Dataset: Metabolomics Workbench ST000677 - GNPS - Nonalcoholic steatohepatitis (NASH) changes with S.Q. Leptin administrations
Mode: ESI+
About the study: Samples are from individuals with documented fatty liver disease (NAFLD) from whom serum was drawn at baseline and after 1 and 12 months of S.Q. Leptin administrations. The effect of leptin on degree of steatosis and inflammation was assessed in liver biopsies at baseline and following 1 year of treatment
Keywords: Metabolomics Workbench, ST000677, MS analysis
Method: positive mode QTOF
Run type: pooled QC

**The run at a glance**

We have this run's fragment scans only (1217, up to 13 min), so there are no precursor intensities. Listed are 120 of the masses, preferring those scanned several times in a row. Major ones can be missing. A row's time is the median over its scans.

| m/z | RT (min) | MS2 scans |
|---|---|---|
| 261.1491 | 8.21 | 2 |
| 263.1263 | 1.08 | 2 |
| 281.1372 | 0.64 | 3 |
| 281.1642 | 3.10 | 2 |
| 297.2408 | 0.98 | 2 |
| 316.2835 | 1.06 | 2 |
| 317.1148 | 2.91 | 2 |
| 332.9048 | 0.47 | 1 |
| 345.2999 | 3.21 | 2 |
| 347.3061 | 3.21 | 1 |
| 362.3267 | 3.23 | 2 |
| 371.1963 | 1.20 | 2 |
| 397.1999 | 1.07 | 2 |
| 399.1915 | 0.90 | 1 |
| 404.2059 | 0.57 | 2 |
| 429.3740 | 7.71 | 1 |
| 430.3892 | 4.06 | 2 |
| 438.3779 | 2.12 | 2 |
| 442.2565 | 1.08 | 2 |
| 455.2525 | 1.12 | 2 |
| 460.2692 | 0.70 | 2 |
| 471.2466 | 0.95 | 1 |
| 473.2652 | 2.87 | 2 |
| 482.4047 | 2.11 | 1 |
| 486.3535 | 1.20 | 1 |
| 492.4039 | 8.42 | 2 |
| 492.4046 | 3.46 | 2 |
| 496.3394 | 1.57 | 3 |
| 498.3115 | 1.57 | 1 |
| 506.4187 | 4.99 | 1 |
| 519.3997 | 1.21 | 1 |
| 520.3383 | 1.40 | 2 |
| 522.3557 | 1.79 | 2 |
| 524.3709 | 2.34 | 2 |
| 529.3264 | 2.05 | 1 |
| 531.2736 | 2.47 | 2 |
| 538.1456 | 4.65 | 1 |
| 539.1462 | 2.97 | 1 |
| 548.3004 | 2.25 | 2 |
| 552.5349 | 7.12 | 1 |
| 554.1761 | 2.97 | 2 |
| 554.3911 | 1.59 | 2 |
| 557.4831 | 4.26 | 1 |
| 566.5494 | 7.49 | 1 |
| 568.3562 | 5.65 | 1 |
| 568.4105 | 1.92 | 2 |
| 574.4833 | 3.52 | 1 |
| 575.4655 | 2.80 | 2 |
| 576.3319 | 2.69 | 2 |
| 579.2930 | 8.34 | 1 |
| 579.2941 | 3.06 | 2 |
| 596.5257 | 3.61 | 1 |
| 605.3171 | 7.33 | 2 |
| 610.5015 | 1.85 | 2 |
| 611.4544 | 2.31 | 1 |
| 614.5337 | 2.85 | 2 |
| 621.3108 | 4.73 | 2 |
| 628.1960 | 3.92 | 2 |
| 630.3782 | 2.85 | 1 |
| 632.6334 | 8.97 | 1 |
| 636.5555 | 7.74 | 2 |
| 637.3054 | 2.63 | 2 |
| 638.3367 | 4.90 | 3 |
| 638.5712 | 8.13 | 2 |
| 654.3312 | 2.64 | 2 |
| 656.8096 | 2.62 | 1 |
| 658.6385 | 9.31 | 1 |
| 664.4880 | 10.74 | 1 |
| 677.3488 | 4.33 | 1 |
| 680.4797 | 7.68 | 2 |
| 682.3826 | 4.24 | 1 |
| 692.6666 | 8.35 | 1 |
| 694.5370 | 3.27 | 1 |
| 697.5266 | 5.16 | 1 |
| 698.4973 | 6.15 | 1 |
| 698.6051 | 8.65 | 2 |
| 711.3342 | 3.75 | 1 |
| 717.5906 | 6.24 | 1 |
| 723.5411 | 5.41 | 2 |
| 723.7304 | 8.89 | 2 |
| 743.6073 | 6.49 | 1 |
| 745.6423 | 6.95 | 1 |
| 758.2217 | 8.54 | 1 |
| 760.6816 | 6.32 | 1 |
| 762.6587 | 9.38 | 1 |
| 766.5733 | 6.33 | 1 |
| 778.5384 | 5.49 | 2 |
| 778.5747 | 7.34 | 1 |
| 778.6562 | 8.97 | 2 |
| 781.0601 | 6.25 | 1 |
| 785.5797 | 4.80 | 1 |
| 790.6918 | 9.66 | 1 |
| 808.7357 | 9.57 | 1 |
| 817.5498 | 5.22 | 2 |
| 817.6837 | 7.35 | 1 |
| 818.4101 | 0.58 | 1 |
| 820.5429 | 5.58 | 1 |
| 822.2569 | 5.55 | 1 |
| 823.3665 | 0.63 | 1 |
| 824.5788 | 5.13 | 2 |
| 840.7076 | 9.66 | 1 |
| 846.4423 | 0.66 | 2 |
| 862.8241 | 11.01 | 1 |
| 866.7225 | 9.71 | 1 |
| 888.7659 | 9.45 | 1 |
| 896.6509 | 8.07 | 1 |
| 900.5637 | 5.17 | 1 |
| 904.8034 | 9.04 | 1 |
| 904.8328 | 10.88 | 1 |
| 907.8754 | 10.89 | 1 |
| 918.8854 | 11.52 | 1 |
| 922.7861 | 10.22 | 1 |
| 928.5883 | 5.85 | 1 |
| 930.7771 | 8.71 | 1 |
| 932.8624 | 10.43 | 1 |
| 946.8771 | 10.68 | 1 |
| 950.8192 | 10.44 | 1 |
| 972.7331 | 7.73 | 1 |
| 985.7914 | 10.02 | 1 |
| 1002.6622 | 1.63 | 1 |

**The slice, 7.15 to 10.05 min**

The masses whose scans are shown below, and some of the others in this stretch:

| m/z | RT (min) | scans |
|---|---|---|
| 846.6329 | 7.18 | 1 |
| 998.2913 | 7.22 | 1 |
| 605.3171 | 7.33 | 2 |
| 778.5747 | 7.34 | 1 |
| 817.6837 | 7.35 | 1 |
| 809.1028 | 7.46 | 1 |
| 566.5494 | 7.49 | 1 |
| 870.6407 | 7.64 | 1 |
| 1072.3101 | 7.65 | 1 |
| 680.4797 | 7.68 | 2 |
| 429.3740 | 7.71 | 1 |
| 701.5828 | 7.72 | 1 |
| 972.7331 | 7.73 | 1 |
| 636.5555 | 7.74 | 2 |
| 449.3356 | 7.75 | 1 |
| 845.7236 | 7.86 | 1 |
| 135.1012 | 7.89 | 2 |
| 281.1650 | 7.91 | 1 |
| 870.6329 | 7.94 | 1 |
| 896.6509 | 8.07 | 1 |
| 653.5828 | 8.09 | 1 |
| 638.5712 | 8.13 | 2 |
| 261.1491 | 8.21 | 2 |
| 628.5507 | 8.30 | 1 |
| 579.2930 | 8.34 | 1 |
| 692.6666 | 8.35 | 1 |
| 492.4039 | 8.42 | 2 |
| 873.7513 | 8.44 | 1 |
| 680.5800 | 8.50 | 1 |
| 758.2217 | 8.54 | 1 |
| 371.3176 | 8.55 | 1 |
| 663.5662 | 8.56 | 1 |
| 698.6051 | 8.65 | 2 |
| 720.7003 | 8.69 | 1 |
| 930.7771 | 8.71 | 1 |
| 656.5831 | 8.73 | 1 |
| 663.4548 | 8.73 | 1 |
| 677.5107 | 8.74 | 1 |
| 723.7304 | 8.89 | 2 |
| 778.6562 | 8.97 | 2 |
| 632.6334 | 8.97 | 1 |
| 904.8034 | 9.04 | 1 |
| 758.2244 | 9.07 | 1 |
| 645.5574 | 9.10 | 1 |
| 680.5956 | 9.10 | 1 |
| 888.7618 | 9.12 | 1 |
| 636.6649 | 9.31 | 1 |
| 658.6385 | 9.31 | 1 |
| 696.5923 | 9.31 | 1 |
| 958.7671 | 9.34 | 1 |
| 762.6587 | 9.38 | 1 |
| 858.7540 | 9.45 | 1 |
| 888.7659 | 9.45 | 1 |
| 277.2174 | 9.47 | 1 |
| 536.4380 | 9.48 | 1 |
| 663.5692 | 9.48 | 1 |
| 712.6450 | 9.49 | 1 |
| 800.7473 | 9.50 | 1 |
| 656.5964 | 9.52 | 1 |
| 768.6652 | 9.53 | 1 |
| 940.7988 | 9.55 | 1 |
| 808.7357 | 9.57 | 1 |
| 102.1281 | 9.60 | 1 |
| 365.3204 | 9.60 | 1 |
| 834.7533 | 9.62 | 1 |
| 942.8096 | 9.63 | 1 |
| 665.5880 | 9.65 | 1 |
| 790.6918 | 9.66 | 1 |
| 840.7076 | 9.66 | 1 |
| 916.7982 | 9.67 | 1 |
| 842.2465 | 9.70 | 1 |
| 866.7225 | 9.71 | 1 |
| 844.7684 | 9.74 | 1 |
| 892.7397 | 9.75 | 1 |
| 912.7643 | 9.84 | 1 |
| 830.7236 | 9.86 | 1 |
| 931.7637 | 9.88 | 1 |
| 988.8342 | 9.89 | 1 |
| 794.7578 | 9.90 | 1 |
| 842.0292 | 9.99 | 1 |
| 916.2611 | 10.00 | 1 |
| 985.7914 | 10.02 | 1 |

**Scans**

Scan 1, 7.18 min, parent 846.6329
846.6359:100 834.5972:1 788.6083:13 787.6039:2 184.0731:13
Tentatively the lipid PC O-42:7 (C50H88NO7P, [M+H]+). This scan alone may not settle the call.
Peaks: 184.0731 C5H15NO4P+; 787.6039 C48H84O6P+; 788.6083 C48H85O6P+•; 846.6359 C50H89NO7P+ (precursor)

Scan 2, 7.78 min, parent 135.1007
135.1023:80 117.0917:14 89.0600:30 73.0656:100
Tentatively 2-(2-Ethoxyethoxy)ethanol, CCOCCOCCO or a related isomer (C6H14O3, [M+H]+). Class: Organooxygen compounds.
Ranked candidates for C6H14O3 [M+H]+: 2-(2-Ethoxyethoxy)ethanol, CCOCCOCCO: 48%; not listed: 52%
Peaks: 73.0656 C4H9O+; 89.0600 C4H9O2+; 117.0917 C6H13O2+; 135.1023 C6H15O3+ (precursor)

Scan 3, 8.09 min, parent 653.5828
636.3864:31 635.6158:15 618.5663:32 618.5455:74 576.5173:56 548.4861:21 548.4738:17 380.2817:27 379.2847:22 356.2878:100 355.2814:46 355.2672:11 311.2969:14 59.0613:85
Composition C39H77N2O5+; not identified further. Another ion of the same compound would help confirm this.

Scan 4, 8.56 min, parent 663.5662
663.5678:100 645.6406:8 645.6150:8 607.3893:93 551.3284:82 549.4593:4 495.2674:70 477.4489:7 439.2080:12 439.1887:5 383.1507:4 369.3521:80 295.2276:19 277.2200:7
Ion formula probably C45H75O3+. This scan alone may not settle the call.

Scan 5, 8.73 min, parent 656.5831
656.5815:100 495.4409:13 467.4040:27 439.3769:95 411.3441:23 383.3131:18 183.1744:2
triacylglycerol; TG 36:0; C39H74O6; [M+NH4]+.
Peaks: 383.3131 C23H43O4+; 411.3441 C25H47O4+; 439.3769 C27H51O4+; 495.4409 C31H59O4+; 656.5815 C39H78NO6+ (precursor)

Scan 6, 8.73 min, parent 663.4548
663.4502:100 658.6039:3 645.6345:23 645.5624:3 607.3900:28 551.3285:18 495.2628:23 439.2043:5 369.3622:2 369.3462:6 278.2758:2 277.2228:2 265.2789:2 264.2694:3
[M+H]+ of C42H63O4P; probably Tris(2,4-di-tert-butylphenyl)phosphate, CC(C)(C)c1ccc(OP(=O)(Oc2ccc(C(C)(C)C)cc2C(C)(C)C)Oc2ccc(C(C)(C)C)cc2C(C)(C)C)c(C(C)(C)C)c1 or a near isomer. Class: Organic phosphoric acids and derivatives.
Ranked candidates for C42H63O4P [M+H]+: Tris(2,4-di-tert-butylphenyl)phosphate, CC(C)(C)c1ccc(OP(=O)(Oc2ccc(C(C)(C)C)cc2C(C)(C)C)Oc2ccc(C(C)(C)C)cc2C(C)(C)C)c(C(C)(C)C)c1: 41%; tris(3,5-ditert-butylphenyl) phosphate, CC(C)(C)c1cc(OP(=O)(Oc2cc(C(C)(C)C)cc(C(C)(C)C)c2)Oc2cc(C(C)(C)C)cc(C(C)(C)C)c2)cc(C(C)(C)C)c1: 6%; tris(2,5-ditert-butylphenyl) phosphate, CC(C)(C)c1ccc(C(C)(C)C)c(OP(=O)(Oc2cc(C(C)(C)C)ccc2C(C)(C)C)Oc2cc(C(C)(C)C)ccc2C(C)(C)C)c1: 4%; tris(3,4-ditert-butylphenyl) phosphate, CC(C)(C)c1ccc(OP(=O)(Oc2ccc(C(C)(C)C)c(C(C)(C)C)c2)Oc2ccc(C(C)(C)C)c(C(C)(C)C)c2)cc1C(C)(C)C: 4%; not listed: 45%
Peaks: 439.2043 C26H32O4P+; 495.2628 C30H40O4P+; 551.3285 C34H48O4P+; 607.3900 C38H56O4P+; 663.4502 C42H64O4P+ (precursor)

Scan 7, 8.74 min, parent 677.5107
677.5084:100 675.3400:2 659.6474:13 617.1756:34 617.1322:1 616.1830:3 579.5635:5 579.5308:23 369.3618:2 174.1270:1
Elutes with scan 5, and the two masses fit one molecule, C39H74O6, as [M+NH4]+ there and [M+K]+ here. So this ion is probably C39H74KO6+.

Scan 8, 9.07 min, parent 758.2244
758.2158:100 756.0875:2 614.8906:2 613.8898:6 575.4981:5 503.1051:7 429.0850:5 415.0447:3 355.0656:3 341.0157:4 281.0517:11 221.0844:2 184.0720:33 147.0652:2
Likely siloxane background ion.

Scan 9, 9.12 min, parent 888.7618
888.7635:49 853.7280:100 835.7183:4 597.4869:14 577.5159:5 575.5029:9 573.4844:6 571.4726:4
Likely formula C55H98O7 ([M+NH4]+, ion C55H102NO7+). Class: Glycerolipids.
Peaks: 573.4844 C37H65O4+; 575.5029 C37H67O4+; 577.5159 C37H69O4+; 853.7280 C55H97O6+; 888.7635 C55H102NO7+ (precursor)

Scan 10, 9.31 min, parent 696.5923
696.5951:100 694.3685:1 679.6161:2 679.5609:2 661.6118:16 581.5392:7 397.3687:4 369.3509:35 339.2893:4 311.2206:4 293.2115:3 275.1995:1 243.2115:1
Ion formula probably C45H78NO4+. Class: Steroids and steroid derivatives.
Peaks: 293.2115 C18H29O3+; 311.2206 C18H31O4+; 339.2893 C21H39O3+; 369.3509 C27H45+; 397.3687 C25H49O3+; 679.5609 C45H75O4+; 696.5951 C45H78NO4+ (precursor)

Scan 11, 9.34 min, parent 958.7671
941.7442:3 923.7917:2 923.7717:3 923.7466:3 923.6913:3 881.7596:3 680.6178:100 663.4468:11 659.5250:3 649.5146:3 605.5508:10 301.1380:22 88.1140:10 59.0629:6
Ion formula probably C56H105NNaO9+. Another ion of the same compound would help confirm this.
Peaks: 663.4468 C36H64NaO9+

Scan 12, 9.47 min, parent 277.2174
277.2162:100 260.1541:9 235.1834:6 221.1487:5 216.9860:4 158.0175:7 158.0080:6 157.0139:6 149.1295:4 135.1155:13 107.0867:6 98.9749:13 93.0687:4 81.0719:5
Ion formula probably C18H29O2+.

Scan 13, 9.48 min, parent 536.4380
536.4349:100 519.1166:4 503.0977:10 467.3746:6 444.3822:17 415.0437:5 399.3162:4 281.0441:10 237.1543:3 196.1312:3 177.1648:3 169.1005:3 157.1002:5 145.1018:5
Low-mass fragments fit 145.1018 C11H13+. Formula: undetermined. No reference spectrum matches.

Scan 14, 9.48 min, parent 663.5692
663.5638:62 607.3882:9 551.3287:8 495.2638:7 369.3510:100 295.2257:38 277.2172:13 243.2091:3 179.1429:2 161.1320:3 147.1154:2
Formula candidates: C40H75N2O5+ 0.19; C43H76NaO3+ 0.08. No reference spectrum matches.

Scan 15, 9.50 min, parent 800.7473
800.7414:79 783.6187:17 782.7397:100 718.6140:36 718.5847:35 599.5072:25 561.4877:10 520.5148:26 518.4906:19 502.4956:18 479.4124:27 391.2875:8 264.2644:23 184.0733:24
Likely formula C52H97NO4 ([M+H]+, ion C52H98NO4+). This scan alone may not settle the call.
Ranked candidates for C52H97NO4 [M+H]+: CCCCCC=CCC=CCCCCCCCC(=O)OCC(NC(=O)CCCCCCCCCCCCCCC)C(O)C=CCCCCCCCCCCCCC (in silico): 14%; not listed: 86%
Peaks: 479.4124 C30H55O4+; 502.4956 C34H64NO+; 518.4906 C34H64NO2+; 561.4877 C36H65O4+; 782.7397 C52H96NO3+; 800.7414 C52H98NO4+ (precursor)

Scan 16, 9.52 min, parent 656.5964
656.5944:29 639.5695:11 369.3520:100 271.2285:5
Likely formula C43H74O3 ([M+NH4]+, ion C43H78NO3+). Class: Steroids and steroid derivatives.
Peaks: 369.3520 C27H45+; 639.5695 C43H75O3+; 656.5944 C43H78NO3+ (precursor)

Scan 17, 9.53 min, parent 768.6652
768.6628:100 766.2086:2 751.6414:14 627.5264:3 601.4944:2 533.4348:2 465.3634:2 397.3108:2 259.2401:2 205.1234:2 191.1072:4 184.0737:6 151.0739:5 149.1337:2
Losses from the precursor: NH3 to 751.6414. Formula: undetermined. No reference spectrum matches.

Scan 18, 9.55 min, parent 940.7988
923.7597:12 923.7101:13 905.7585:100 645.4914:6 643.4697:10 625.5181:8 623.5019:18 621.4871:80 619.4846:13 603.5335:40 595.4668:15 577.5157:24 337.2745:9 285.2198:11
Ion formula probably C59H106NO7+.
Peaks: 285.2198 C20H29O+; 337.2745 C21H37O3+; 577.5157 C37H69O4+; 603.5335 C39H71O4+; 619.4846 C37H65NO6+•; 623.5019 C41H67O4+; 625.5181 C41H69O4+; 905.7585 C59H101O6+

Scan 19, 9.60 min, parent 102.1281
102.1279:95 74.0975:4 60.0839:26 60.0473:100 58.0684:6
Ion formula probably C6H16N+. Much of the strong signal is not assigned to this ion.

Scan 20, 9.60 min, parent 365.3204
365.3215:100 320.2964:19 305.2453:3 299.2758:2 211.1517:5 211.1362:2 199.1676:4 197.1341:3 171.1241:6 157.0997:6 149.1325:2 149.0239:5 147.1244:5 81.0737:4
Low-mass fragments fit 149.1325 C11H17+, 147.1244 C5H15N4O+. Formula: undetermined. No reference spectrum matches.

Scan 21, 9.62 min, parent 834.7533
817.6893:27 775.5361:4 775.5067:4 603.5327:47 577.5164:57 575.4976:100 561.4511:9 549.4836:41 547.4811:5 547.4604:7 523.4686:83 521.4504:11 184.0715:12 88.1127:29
Ion formula probably C52H100NO6+.
Peaks: 523.4686 C33H63O4+; 549.4836 C35H65O4+; 577.5164 C37H69O4+; 603.5327 C39H71O4+

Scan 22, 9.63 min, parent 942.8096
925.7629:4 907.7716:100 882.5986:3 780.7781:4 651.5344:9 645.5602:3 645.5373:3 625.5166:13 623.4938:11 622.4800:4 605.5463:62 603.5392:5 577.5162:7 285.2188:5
Ion formula probably C59H108NO7+.
Peaks: 577.5162 C37H69O4+; 605.5463 C39H73O4+; 625.5166 C41H69O4+; 780.7781 C50H102NO4+; 907.7716 C59H103O6+

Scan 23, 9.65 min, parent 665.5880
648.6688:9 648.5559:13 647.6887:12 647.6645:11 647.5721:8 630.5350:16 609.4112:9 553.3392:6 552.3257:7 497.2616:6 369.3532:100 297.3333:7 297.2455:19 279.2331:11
Probably CE 18:2;O, C45H76O3, as [M+H]+.
Peaks: 279.2331 C18H31O2+; 369.3532 C27H45+; 647.5721 C45H75O2+

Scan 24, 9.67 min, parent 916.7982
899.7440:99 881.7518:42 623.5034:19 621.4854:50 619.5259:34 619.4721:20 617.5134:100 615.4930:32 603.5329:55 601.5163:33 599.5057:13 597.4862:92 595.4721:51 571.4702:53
Likely formula C57H102O7 ([M+NH4]+, ion C57H106NO7+).

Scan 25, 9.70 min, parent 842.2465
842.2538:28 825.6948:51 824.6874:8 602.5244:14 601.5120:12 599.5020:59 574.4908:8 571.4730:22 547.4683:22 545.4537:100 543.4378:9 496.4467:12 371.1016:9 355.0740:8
Likely siloxane background ion. This scan alone may not settle the call.

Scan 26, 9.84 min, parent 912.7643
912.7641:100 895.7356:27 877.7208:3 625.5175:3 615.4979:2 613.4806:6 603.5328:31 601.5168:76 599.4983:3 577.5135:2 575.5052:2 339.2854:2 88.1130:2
Ion formula probably C57H102NO7+.
Peaks: 601.5168 C39H69O4+; 603.5328 C39H71O4+; 613.4806 C39H65O5+; 895.7356 C57H99O7+; 912.7641 C57H102NO7+ (precursor)

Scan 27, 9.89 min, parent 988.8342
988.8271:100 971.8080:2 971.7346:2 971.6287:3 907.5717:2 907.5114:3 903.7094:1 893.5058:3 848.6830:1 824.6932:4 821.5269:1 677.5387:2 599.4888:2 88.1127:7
Ion formula probably C64H110NO6+.
Peaks: 599.4888 C38H65NO4+•; 677.5387 C44H71NO4+•; 824.6932 C53H92O6+•; 848.6830 C55H92O6+•; 971.8080 C64H107O6+; 988.8271 C64H110NO6+ (precursor)

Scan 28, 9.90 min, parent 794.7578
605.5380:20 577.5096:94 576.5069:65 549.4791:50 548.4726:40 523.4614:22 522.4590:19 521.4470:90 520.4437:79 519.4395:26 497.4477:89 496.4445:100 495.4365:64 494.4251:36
Ion formula probably C50H100NO5+.

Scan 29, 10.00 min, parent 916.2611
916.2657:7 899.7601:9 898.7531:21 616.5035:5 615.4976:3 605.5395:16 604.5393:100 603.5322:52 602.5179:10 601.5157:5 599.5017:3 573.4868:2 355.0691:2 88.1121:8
Likely siloxane background ion. This scan alone may not settle the call.

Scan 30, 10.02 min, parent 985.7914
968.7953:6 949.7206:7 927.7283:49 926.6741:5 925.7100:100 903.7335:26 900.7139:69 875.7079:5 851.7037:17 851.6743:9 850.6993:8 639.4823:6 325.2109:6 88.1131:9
Ion formula probably C63H105N2O6+. Another ion of the same compound would help confirm this.
Peaks: 88.1131 C5H14N+; 325.2109 C17H29N2O4+; 875.7079 C57H95O6+; 903.7335 C61H95N2O3+; 925.7100 C60H95NO6+•; 927.7283 C60H97NO6+•

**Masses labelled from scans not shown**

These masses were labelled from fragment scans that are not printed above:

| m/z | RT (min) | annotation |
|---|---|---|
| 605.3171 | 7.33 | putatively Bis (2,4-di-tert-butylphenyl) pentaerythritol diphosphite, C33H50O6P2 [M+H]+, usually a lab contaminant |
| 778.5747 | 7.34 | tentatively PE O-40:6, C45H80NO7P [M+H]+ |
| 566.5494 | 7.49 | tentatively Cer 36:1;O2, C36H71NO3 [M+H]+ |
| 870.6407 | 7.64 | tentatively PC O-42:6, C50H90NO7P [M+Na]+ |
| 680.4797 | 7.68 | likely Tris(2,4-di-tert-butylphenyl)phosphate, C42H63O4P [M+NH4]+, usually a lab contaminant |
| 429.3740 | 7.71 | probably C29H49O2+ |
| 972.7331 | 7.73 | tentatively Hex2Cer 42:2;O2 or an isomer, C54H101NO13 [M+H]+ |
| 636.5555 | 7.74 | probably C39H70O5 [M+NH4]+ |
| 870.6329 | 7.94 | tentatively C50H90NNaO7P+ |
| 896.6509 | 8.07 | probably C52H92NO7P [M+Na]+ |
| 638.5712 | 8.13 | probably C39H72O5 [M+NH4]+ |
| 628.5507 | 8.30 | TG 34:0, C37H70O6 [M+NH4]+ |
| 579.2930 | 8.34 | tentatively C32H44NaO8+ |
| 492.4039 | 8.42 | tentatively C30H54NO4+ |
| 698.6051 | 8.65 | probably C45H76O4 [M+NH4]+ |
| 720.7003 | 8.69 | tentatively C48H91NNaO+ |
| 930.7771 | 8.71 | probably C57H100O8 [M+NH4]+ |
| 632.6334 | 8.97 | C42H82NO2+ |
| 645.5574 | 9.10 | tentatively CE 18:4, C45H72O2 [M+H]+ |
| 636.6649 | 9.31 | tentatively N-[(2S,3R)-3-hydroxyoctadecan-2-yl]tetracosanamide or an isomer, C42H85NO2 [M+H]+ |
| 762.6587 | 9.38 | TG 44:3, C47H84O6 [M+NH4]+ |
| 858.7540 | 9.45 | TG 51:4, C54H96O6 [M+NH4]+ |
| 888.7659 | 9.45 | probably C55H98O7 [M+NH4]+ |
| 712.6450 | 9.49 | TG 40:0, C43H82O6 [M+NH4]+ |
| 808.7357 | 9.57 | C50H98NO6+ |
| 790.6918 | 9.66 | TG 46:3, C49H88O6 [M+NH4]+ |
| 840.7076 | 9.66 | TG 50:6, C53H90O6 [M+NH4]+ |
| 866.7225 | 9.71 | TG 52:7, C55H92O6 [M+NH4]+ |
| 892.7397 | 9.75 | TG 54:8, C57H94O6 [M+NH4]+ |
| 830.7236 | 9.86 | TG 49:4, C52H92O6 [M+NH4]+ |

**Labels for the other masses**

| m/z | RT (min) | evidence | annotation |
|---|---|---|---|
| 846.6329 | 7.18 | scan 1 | tentatively PC O-42:7, C50H88NO7P [M+H]+ |
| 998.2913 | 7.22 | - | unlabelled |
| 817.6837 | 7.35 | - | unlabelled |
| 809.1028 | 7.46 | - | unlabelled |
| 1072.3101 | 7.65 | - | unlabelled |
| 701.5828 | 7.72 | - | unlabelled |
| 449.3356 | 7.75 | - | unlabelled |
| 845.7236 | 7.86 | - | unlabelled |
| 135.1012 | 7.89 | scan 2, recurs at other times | tentatively 2-(2-Ethoxyethoxy)ethanol or an isomer, C6H14O3 [M+H]+, usually a lab contaminant (perhaps background, or a peak's tail) |
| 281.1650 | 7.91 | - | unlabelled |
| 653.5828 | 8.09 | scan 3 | probably C39H77N2O5+ |
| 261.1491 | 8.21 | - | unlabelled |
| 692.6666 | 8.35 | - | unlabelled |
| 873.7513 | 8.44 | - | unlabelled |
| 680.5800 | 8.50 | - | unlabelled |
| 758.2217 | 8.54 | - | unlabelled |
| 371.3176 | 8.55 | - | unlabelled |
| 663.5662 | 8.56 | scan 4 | tentatively C45H75O3+ |
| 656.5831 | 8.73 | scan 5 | TG 36:0, C39H74O6 [M+NH4]+ |
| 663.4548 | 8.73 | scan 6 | likely Tris(2,4-di-tert-butylphenyl)phosphate or an isomer, C42H63O4P [M+H]+, usually a lab contaminant |
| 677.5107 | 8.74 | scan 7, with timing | probably [M+K]+ of the molecule that gives 656.5831 (TG 36:0) |
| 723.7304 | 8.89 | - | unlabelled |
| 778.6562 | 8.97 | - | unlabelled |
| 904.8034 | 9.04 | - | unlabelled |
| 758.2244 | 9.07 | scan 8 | probably a siloxane background ion |
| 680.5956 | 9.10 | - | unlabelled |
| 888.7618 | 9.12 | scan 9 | probably C55H98O7 [M+NH4]+ |
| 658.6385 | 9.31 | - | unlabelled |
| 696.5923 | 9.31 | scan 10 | tentatively C45H78NO4+ |
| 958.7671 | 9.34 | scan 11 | tentatively C56H105NNaO9+ |
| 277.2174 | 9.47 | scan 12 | tentatively C18H29O2+ |
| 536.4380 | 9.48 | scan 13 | unlabelled |
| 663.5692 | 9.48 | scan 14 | unlabelled |
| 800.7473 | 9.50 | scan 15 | probably C52H97NO4 [M+H]+ |
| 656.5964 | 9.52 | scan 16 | probably C43H74O3 [M+NH4]+ |
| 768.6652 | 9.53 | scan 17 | unlabelled |
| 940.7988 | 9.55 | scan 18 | tentatively C59H106NO7+ |
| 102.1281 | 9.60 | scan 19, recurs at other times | tentatively C6H16N+ (the spectrum may be mixed) (perhaps background, or a peak's tail) |
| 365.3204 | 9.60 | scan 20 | unlabelled |
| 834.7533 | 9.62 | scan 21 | tentatively C52H100NO6+ |
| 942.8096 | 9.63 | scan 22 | tentatively C59H108NO7+ |
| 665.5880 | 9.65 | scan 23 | likely CE 18:2;O, C45H76O3 [M+H]+ |
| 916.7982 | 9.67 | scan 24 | probably C57H102O7 [M+NH4]+ |
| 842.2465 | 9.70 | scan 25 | probably a siloxane background ion |
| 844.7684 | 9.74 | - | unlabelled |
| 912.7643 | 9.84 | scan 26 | tentatively C57H102NO7+ |
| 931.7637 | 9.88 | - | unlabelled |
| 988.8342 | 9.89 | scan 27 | tentatively C64H110NO6+ |
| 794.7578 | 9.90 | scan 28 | tentatively C50H100NO5+ |
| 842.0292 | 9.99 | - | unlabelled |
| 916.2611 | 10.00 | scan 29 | probably a siloxane background ion |
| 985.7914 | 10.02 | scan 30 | tentatively C63H105N2O6+ |

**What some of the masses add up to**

- At 8.73 min, 2 masses probably come from one molecule, TG 36:0 (C39H74O6): 656.5831 [M+NH4]+ and 677.5107 [M+K]+.